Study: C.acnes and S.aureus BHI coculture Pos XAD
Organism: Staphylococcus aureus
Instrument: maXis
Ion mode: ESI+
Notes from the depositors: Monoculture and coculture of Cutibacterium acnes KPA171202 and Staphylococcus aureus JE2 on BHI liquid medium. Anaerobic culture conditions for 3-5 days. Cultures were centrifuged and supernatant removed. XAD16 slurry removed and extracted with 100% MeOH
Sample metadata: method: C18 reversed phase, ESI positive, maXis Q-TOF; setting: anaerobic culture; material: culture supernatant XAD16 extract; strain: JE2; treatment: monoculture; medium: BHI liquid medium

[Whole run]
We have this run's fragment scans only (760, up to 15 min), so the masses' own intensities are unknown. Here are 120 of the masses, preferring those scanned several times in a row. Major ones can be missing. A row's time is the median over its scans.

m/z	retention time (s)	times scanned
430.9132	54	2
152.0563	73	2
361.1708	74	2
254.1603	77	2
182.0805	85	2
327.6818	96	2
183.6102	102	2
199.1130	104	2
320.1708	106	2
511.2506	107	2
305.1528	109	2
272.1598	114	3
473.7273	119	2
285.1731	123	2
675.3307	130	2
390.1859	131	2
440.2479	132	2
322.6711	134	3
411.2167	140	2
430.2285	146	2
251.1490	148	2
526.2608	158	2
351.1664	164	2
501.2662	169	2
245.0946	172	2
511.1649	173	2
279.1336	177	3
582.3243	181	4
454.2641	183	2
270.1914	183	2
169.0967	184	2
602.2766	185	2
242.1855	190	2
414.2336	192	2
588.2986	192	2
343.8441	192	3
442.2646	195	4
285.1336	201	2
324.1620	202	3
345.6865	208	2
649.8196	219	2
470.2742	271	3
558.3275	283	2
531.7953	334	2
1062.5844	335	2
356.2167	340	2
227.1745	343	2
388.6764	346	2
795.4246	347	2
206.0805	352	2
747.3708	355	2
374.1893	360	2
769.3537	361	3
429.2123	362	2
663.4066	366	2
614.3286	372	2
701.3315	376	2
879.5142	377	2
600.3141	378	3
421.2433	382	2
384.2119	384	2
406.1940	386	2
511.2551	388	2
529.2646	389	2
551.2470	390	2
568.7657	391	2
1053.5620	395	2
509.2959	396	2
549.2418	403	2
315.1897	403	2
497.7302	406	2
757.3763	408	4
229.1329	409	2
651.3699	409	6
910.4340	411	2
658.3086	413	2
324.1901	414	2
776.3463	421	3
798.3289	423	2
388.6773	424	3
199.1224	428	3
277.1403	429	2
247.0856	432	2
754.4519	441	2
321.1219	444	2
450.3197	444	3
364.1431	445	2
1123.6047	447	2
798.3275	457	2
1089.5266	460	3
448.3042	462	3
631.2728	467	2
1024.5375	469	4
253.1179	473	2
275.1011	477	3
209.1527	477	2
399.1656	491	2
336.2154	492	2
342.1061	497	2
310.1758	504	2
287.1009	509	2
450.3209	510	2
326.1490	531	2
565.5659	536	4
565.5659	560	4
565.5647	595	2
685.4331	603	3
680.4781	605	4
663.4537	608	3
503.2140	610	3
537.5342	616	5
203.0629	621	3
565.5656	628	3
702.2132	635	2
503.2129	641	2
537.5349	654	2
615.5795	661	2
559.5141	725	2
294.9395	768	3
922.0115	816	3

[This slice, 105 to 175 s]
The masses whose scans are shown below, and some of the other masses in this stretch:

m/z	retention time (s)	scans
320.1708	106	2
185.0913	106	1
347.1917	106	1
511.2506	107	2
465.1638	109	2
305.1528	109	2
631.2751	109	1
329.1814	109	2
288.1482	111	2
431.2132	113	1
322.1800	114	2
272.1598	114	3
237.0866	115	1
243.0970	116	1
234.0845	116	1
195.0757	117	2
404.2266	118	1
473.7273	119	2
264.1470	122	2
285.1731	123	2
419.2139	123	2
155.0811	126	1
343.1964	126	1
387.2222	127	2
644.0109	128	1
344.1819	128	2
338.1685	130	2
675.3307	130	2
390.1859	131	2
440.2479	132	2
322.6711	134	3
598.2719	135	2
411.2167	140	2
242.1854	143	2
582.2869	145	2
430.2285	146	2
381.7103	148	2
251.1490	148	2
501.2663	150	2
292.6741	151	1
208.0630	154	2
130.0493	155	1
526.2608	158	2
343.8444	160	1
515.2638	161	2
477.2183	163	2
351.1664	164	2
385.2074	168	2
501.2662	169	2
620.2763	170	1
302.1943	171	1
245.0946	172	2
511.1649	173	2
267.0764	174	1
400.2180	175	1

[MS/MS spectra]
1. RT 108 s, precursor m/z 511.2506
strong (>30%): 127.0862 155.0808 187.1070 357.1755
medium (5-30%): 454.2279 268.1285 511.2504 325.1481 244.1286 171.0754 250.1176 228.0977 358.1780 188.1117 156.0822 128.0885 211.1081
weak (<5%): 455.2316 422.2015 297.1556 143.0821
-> Tentatively CC(NC(=O)C1CCCN1C(=O)CNC(=O)C1CC(O)CN1C(=O)C1CCCN1C(=O)CN)C(=O)O or a related isomer (C22H34N6O8, [M+H]+). (p = 0.60). Likely class: Polypeptides.
Annotated peaks: 127.0862 = C6H11N2O+; 155.0808 = C7H11N2O2+; 171.0754 = C7H11N2O3+; 187.1070 = C8H15N2O3+; 228.0977 = C9H14N3O4+; 244.1286 = C10H18N3O4+; 250.1176 = C12H16N3O3+; 268.1285 = C12H18N3O4+; 325.1481 = C14H21N4O5+; 357.1755 = C15H25N4O6+; 422.2015 = C19H28N5O6+ (loss of C3H7NO2); 454.2279 = C20H32N5O7+ (loss of C2H3NO); 511.2504 = precursor

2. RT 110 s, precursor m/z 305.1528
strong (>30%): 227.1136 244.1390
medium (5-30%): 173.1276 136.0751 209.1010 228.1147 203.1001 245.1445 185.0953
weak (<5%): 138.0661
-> By mass alone: 173.1276 C8H17N2O2+.

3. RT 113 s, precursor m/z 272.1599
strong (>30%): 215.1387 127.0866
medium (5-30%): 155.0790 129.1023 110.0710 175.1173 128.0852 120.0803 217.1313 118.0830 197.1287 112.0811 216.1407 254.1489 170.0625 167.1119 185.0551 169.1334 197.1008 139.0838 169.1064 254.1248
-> Ion C12H22N3O4+, likely [M+H]+ of C12H21N3O4; structure open. (p = 0.81). Likely class: Carboxylic acids and derivatives.
Structure candidates for C12H21N3O4 [M+H]+, most likely first: Gly-Pro-Val, CC(C)C(NC(=O)C1CCCN1C(=O)CN)C(=O)O 0.19; CCOC(=O)C(C)NC(=O)C1CCCN1C(=O)CN (in silico) 0.03; something else 0.78
Annotated peaks: 110.0710 = C5H8N3+; 120.0803 = C8H10N+; 127.0866 = C6H11N2O+; 129.1023 = C6H13N2O+; 169.1334 = C9H17N2O+; 185.0551 = C7H9N2O4+ (loss of C5H13N); 215.1387 = C10H19N2O3+ (loss of C2H3NO); 254.1489 = C12H20N3O3+ (loss of H2O)

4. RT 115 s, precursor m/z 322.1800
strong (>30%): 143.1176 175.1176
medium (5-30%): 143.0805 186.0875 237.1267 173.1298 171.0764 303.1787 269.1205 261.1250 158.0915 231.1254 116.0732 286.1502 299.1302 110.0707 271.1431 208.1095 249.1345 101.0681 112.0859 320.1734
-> By mass alone: 158.0915 C6H12N3O2+, 143.1176 C7H15N2O+, 143.0805 C6H11N2O2+, 112.0859 C5H10N3+, 110.0707 C5H8N3+.

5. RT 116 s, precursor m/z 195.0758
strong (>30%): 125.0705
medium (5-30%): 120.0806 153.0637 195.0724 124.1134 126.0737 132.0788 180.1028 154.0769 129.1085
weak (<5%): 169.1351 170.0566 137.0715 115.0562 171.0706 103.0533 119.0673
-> Ion C9H11N2O3+, likely [M+H]+ of C9H10N2O3; structure open. This scan alone may not settle the call. (p = 0.79).
Annotated peaks: 103.0533 = C8H7+ (loss of CH4N2O3); 120.0806 = C8H10N+ (loss of CHNO3); 125.0705 = C6H9N2O+ (loss of C3H2O2)

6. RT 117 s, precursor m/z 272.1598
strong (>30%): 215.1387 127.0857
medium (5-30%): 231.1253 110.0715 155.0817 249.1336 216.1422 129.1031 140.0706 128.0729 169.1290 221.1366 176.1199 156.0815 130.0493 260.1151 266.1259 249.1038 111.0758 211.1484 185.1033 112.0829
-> Ion C12H22N3O4+, likely [M+H]+ of C12H21N3O4; structure open. (p = 0.85).
Structure candidates for C12H21N3O4 [M+H]+, most likely first: Gly-Pro-Val, CC(C)C(NC(=O)C1CCCN1C(=O)CN)C(=O)O 0.29; something else 0.71
Annotated peaks: 110.0715 = C5H8N3+; 127.0857 = C6H11N2O+; 130.0493 = C5H8NO3+; 140.0706 = C7H10NO2+; 155.0817 = C7H11N2O2+; 215.1387 = C10H19N2O3+ (loss of C2H3NO)

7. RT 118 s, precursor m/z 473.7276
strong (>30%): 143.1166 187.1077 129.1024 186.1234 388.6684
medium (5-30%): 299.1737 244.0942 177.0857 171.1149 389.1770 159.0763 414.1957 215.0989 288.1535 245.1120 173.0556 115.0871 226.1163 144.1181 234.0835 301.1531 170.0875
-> By mass alone: 129.1024 C6H13N2O+.

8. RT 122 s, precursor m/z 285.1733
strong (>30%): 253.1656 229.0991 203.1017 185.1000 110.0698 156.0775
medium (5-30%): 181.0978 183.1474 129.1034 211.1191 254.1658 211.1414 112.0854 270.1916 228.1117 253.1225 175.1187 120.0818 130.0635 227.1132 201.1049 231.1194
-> Not annotated.

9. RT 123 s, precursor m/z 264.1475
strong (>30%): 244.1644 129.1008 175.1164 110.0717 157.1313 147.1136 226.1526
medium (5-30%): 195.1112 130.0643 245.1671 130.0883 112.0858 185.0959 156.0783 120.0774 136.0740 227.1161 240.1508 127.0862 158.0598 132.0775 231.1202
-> By mass alone: 130.0643 C9H8N+, 127.0862 C6H11N2O+, 112.0858 C5H10N3+. Commonly read as 130.0643 (indole methylene), though other structures fit.

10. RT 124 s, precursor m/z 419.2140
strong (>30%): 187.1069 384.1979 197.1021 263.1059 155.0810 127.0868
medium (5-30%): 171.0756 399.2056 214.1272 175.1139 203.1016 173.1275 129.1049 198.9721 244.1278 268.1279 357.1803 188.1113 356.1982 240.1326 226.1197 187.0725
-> By mass alone: 171.0756 C7H11N2O3+, 155.0810 C7H11N2O2+, 127.0868 C6H11N2O+.

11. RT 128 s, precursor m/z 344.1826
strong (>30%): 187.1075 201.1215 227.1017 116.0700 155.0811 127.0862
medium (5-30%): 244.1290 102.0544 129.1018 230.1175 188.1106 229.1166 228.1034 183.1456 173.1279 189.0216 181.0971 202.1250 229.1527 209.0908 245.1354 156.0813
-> Best ion formula, uncertain: C15H26N3O6+. (p = 0.87).
Annotated peaks: 102.0544 = C4H8NO2+; 116.0700 = C5H10NO2+; 127.0862 = C6H11N2O+; 129.1018 = C6H13N2O+; 155.0811 = C7H11N2O2+; 173.1279 = C8H17N2O2+; 181.0971 = C9H13N2O2+; 187.1075 = C8H15N2O3+; 201.1215 = C9H17N2O3+; 209.0908 = C10H13N2O3+; 227.1017 = C10H15N2O4+; 229.1166 = C10H17N2O4+; 229.1527 = C11H21N2O3+; 230.1175 = C14H16NO2+; 244.1290 = C10H18N3O4+

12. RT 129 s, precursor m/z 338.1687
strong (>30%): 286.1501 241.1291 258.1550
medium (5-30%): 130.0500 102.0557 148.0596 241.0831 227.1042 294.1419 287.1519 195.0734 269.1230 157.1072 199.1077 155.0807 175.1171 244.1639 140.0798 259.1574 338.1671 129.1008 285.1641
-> By mass alone: 157.1072 C6H13N4O+, 155.0807 C7H11N2O2+, 130.0500 C5H8NO3+.

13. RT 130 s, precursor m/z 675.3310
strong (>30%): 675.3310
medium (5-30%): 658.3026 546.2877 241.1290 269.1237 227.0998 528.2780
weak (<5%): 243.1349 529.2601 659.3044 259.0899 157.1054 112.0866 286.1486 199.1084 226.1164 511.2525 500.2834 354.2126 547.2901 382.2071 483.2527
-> Ion C27H47N8O12+, likely [M+H]+ of C27H46N8O12; structure open. (p = 0.87). Likely class: Polypeptides.
Structure candidates for C27H46N8O12 [M+H]+, most likely first: CC(C)CC(NC(=O)C(CCC(=O)O)NC(=O)C(N)CCCN=C(N)N)C(=O)NC(CCC(=O)O)C(=O)NC(CCC(=O)O)C(=O)O 0.16; CCC(C)C(NC(=O)C(CCC(=O)O)NC(=O)C(N)CCCNC(=N)N)C(=O)NC(CCC(=O)O)C(=O)NC(CCC(=O)O)C(=O)O (in silico) 0.05; something else 0.79
Annotated peaks: 112.0866 = C5H10N3+; 226.1164 = C8H14N6O2+•; 241.1290 = C10H17N4O3+; 243.1349 = C12H15N6+; 259.0899 = C8H13N5O5+•; 354.2126 = C16H28N5O4+; 658.3026 = C27H44N7O12+ (loss of NH3); 675.3310 = precursor

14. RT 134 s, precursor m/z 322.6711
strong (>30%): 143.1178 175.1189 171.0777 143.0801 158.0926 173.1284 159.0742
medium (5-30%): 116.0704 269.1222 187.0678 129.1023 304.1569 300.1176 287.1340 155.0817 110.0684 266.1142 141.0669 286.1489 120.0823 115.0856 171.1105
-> By mass alone: 116.0704 C5H10NO2+, 115.0856 C5H11N2O+.

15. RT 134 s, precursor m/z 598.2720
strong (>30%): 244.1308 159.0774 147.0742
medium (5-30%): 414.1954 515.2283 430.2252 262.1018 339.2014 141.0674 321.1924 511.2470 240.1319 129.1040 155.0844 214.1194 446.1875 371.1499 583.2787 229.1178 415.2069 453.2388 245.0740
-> By mass alone: 155.0844 C12H11+.

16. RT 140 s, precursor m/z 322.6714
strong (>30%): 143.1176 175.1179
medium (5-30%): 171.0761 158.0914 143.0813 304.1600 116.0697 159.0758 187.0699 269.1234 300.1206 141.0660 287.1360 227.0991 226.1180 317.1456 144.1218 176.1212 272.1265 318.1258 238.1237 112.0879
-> By mass alone: 116.0697 C5H10NO2+.

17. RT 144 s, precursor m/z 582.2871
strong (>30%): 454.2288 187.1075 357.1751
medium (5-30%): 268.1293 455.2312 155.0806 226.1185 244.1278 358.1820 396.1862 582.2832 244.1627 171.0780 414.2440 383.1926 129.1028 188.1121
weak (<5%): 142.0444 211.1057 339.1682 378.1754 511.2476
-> Ion C25H40N7O9+, likely [M+H]+ of C25H39N7O9; structure open. (p = 0.74).
Structure candidates for C25H39N7O9 [M+H]+, most likely first: CC(N)C(=O)NCC(=O)N1CCCC1C(=O)N1CC(O)CC1C(=O)NCC(=O)N1CCCC1C(=O)NC(C)C(=O)O (in silico) 0.16; something else 0.84
Annotated peaks: 155.0806 = C7H11N2O2+; 187.1075 = C8H15N2O3+; 226.1185 = C10H16N3O3+; 244.1278 = C10H18N3O4+; 268.1293 = C13H14N7+; 339.1682 = C20H23N2O3+; 357.1751 = C15H25N4O6+; 396.1862 = C17H26N5O6+; 511.2476 = C22H35N6O8+ (loss of C3H5NO); 582.2832 = precursor

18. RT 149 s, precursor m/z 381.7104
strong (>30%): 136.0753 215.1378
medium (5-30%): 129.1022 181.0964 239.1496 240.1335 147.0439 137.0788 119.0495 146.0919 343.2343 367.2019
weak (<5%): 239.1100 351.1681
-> By mass alone: 136.0753 C8H10NO+, 129.1022 C6H13N2O+. Commonly read as 136.0753 (tyrosine immonium), though other structures fit.

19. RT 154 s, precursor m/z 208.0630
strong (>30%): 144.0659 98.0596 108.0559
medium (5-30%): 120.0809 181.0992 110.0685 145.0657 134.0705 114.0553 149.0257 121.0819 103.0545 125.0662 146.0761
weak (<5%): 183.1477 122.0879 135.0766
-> Best ion formula, uncertain: C7H14NO4S+. This scan alone may not settle the call.

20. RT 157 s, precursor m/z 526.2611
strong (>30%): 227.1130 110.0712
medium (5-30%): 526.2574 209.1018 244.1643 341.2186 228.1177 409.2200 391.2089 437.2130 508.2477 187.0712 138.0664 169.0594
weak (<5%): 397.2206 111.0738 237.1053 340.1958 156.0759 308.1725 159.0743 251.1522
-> Tentatively CC(C)CC(NC(=O)CNC(=O)C(N)CCC(=O)O)C(=O)NC(Cc1cnc[nH]1)C(=O)NC(C)C(=O)O or a related isomer (C22H35N7O8, [M+H]+). (p = 0.52). Likely class: Polypeptides.
Structure candidates for C22H35N7O8 [M+H]+, most likely first: CC(C)CC(NC(=O)CNC(=O)C(N)CCC(=O)O)C(=O)NC(Cc1cnc[nH]1)C(=O)NC(C)C(=O)O 0.24; CCC(C)C(NC(=O)CNC(=O)C(N)CCC(=O)O)C(=O)NC(Cc1cnc[nH]1)C(=O)NC(C)C(=O)O (in silico) 0.03; something else 0.73
Annotated peaks: 110.0712 = C5H8N3+; 138.0664 = C6H8N3O+; 156.0759 = C6H10N3O2+; 169.0594 = C7H9N2O3+; 227.1130 = C9H15N4O3+; 244.1643 = C11H22N3O3+; 251.1522 = C17H19N2+; 437.2130 = C19H29N6O6+ (loss of C3H7NO2); 508.2477 = C22H34N7O7+ (loss of H2O); 526.2574 = precursor

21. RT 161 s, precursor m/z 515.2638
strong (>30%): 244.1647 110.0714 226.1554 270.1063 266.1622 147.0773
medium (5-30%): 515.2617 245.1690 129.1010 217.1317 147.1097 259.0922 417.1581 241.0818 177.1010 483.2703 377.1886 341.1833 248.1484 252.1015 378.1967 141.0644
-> No confident match or formula.

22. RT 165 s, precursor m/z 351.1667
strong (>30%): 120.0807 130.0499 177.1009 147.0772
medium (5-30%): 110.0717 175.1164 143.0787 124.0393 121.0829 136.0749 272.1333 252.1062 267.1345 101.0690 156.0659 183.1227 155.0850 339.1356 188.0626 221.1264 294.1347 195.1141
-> Tentatively Gly-Phe-Gln, NCC(=O)NC(Cc1ccccc1)C(=O)NC(CCC(N)=O)C(=O)O or a related isomer (C16H22N4O5, [M+H]+). (p = 0.65).
Annotated peaks: 120.0807 = C8H10N+; 124.0393 = C6H6NO2+; 130.0499 = C5H8NO3+; 136.0749 = C8H10NO+; 155.0850 = C12H11+; 177.1009 = C10H13N2O+; 183.1227 = C8H15N4O+

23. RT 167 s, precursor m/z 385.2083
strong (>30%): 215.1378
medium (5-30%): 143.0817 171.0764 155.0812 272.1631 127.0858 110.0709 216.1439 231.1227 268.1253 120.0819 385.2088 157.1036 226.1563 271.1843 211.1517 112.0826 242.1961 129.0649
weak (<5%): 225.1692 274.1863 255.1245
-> Best ion formula, uncertain: C17H29N4O6+. (p = 0.56).
Annotated peaks: 110.0709 = C5H8N3+; 127.0858 = C6H11N2O+; 129.0649 = C5H9N2O2+; 143.0817 = C6H11N2O2+; 155.0812 = C7H11N2O2+; 171.0764 = C7H11N2O3+; 215.1378 = C10H19N2O3+; 225.1692 = C11H21N4O+; 231.1227 = C11H19O5+; 272.1631 = C15H20N4O+•; 385.2088 = precursor

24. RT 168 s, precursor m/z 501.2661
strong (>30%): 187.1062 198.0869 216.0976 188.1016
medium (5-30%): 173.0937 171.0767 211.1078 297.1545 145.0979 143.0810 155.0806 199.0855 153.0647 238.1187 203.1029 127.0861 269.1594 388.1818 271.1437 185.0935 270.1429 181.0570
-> Best ion formula, uncertain: C21H37N6O8+. (p = 0.55).
Annotated peaks: 127.0861 = C6H11N2O+; 143.0810 = C6H11N2O2+; 153.0647 = C7H9N2O2+; 155.0806 = C7H11N2O2+; 173.0937 = C10H11N3+•; 187.1062 = C8H15N2O3+; 188.1016 = C7H14N3O3+; 198.0869 = C8H12N3O3+; 199.0855 = C12H11N2O+; 203.1029 = C9H11N6+; 216.0976 = C8H14N3O4+; 270.1429 = C12H20N3O4+; 271.1437 = C16H19N2O2+; 388.1818 = C15H26N5O7+

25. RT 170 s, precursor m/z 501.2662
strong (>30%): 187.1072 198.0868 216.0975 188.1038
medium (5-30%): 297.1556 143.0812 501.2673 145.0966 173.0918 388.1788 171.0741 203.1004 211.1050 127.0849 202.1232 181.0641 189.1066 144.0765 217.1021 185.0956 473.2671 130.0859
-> Best ion formula, uncertain: C21H37N6O8+. (p = 0.55).
Annotated peaks: 130.0859 = C6H12NO2+; 143.0812 = C6H11N2O2+; 144.0765 = C5H10N3O2+; 145.0966 = C6H13N2O2+; 173.0918 = C7H13N2O3+; 181.0641 = C13H9O+; 185.0956 = C13H13O+; 187.1072 = C8H15N2O3+; 198.0868 = C8H12N3O3+; 216.0975 = C8H14N3O4+; 501.2673 = precursor

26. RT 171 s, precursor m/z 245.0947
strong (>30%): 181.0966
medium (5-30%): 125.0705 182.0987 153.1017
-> Tentatively Cyclo(L-Pro-OMet), C[S+]([O-])CCC1NC(=O)C2CCCN2C1=O or a related isomer (C10H16N2O3S, [M+H]+). (p = 0.63). Likely class: Carboxylic acids and derivatives.
Annotated peaks: 125.0705 = C6H9N2O+; 153.1017 = C8H13N2O+ (loss of C2H4O2S); 181.0966 = C9H13N2O2+ (loss of CH4OS)

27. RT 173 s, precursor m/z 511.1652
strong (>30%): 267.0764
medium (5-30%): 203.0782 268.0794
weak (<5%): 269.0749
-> Appears at about the same time as scan 26, and together they fit one molecule, C10H16N2O3S, as [M+H]+ there and [2M+Na]+ here. That would make the ion C20H32N4NaO6S2+.
Annotated peaks: 203.0782 = C9H12N2NaO2+

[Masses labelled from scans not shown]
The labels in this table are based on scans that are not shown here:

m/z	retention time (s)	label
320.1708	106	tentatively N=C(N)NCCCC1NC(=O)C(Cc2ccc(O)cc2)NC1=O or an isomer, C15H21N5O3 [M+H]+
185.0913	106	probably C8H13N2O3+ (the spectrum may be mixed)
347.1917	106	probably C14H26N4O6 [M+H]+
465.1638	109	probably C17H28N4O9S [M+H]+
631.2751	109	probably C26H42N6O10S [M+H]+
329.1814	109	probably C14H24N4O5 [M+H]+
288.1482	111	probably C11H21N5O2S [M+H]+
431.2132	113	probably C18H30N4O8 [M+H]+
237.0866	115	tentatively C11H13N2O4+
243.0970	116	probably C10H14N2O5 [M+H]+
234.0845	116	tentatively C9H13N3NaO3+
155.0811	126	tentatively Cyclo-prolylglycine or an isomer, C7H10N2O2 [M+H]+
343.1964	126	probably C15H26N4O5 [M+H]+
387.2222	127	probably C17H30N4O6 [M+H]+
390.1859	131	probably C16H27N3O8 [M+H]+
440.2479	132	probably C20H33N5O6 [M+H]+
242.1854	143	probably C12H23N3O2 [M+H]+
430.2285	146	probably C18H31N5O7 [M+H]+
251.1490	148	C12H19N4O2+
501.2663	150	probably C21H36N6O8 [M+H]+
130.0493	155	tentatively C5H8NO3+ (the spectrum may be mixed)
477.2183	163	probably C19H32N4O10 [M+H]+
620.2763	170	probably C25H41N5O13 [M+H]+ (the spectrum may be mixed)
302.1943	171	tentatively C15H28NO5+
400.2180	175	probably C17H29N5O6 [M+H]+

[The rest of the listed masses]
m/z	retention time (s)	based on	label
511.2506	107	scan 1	tentatively CC(NC(=O)C1CCCN1C(=O)CNC(=O)C1CC(O)CN1C(=O)C1CCCN1C(=O)CN)C(=O)O or an isomer, C22H34N6O8 [M+H]+
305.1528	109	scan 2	not assigned
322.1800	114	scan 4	not assigned
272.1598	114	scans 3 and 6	probably C12H21N3O4 [M+H]+
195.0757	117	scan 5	probably C9H10N2O3 [M+H]+
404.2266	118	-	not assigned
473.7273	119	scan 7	not assigned
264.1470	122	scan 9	not assigned
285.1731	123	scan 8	not assigned
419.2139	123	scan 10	not assigned
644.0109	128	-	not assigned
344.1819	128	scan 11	tentatively C15H26N3O6+
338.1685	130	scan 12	not assigned
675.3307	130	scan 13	probably C27H46N8O12 [M+H]+
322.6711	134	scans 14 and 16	not assigned
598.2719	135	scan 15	not assigned
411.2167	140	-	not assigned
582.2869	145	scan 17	probably C25H39N7O9 [M+H]+
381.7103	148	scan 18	not assigned
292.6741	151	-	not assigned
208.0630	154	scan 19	tentatively C7H14NO4S+
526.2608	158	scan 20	tentatively CC(C)CC(NC(=O)CNC(=O)C(N)CCC(=O)O)C(=O)NC(Cc1cnc[nH]1)C(=O)NC(C)C(=O)O or an isomer, C22H35N7O8 [M+H]+
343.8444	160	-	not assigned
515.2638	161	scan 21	not assigned
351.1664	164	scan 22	tentatively Gly-Phe-Gln or an isomer, C16H22N4O5 [M+H]+
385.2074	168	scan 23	tentatively C17H29N4O6+
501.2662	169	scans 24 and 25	tentatively C21H37N6O8+
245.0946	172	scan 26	tentatively Cyclo(L-Pro-OMet) or an isomer, C10H16N2O3S [M+H]+
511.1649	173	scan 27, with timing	probably [2M+Na]+ of the molecule that gives 245.0946 (tentatively Cyclo(L-Pro-OMet) or an isomer)
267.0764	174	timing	probably [M+Na]+ of the molecule that gives 245.0946 (tentatively Cyclo(L-Pro-OMet) or an isomer)

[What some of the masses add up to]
- At 172 s, 3 masses probably come from one molecule, tentatively Cyclo(L-Pro-OMet) or an isomer (C10H16N2O3S): 245.0946 [M+H]+, 267.0764 [M+Na]+ and 511.1649 [2M+Na]+.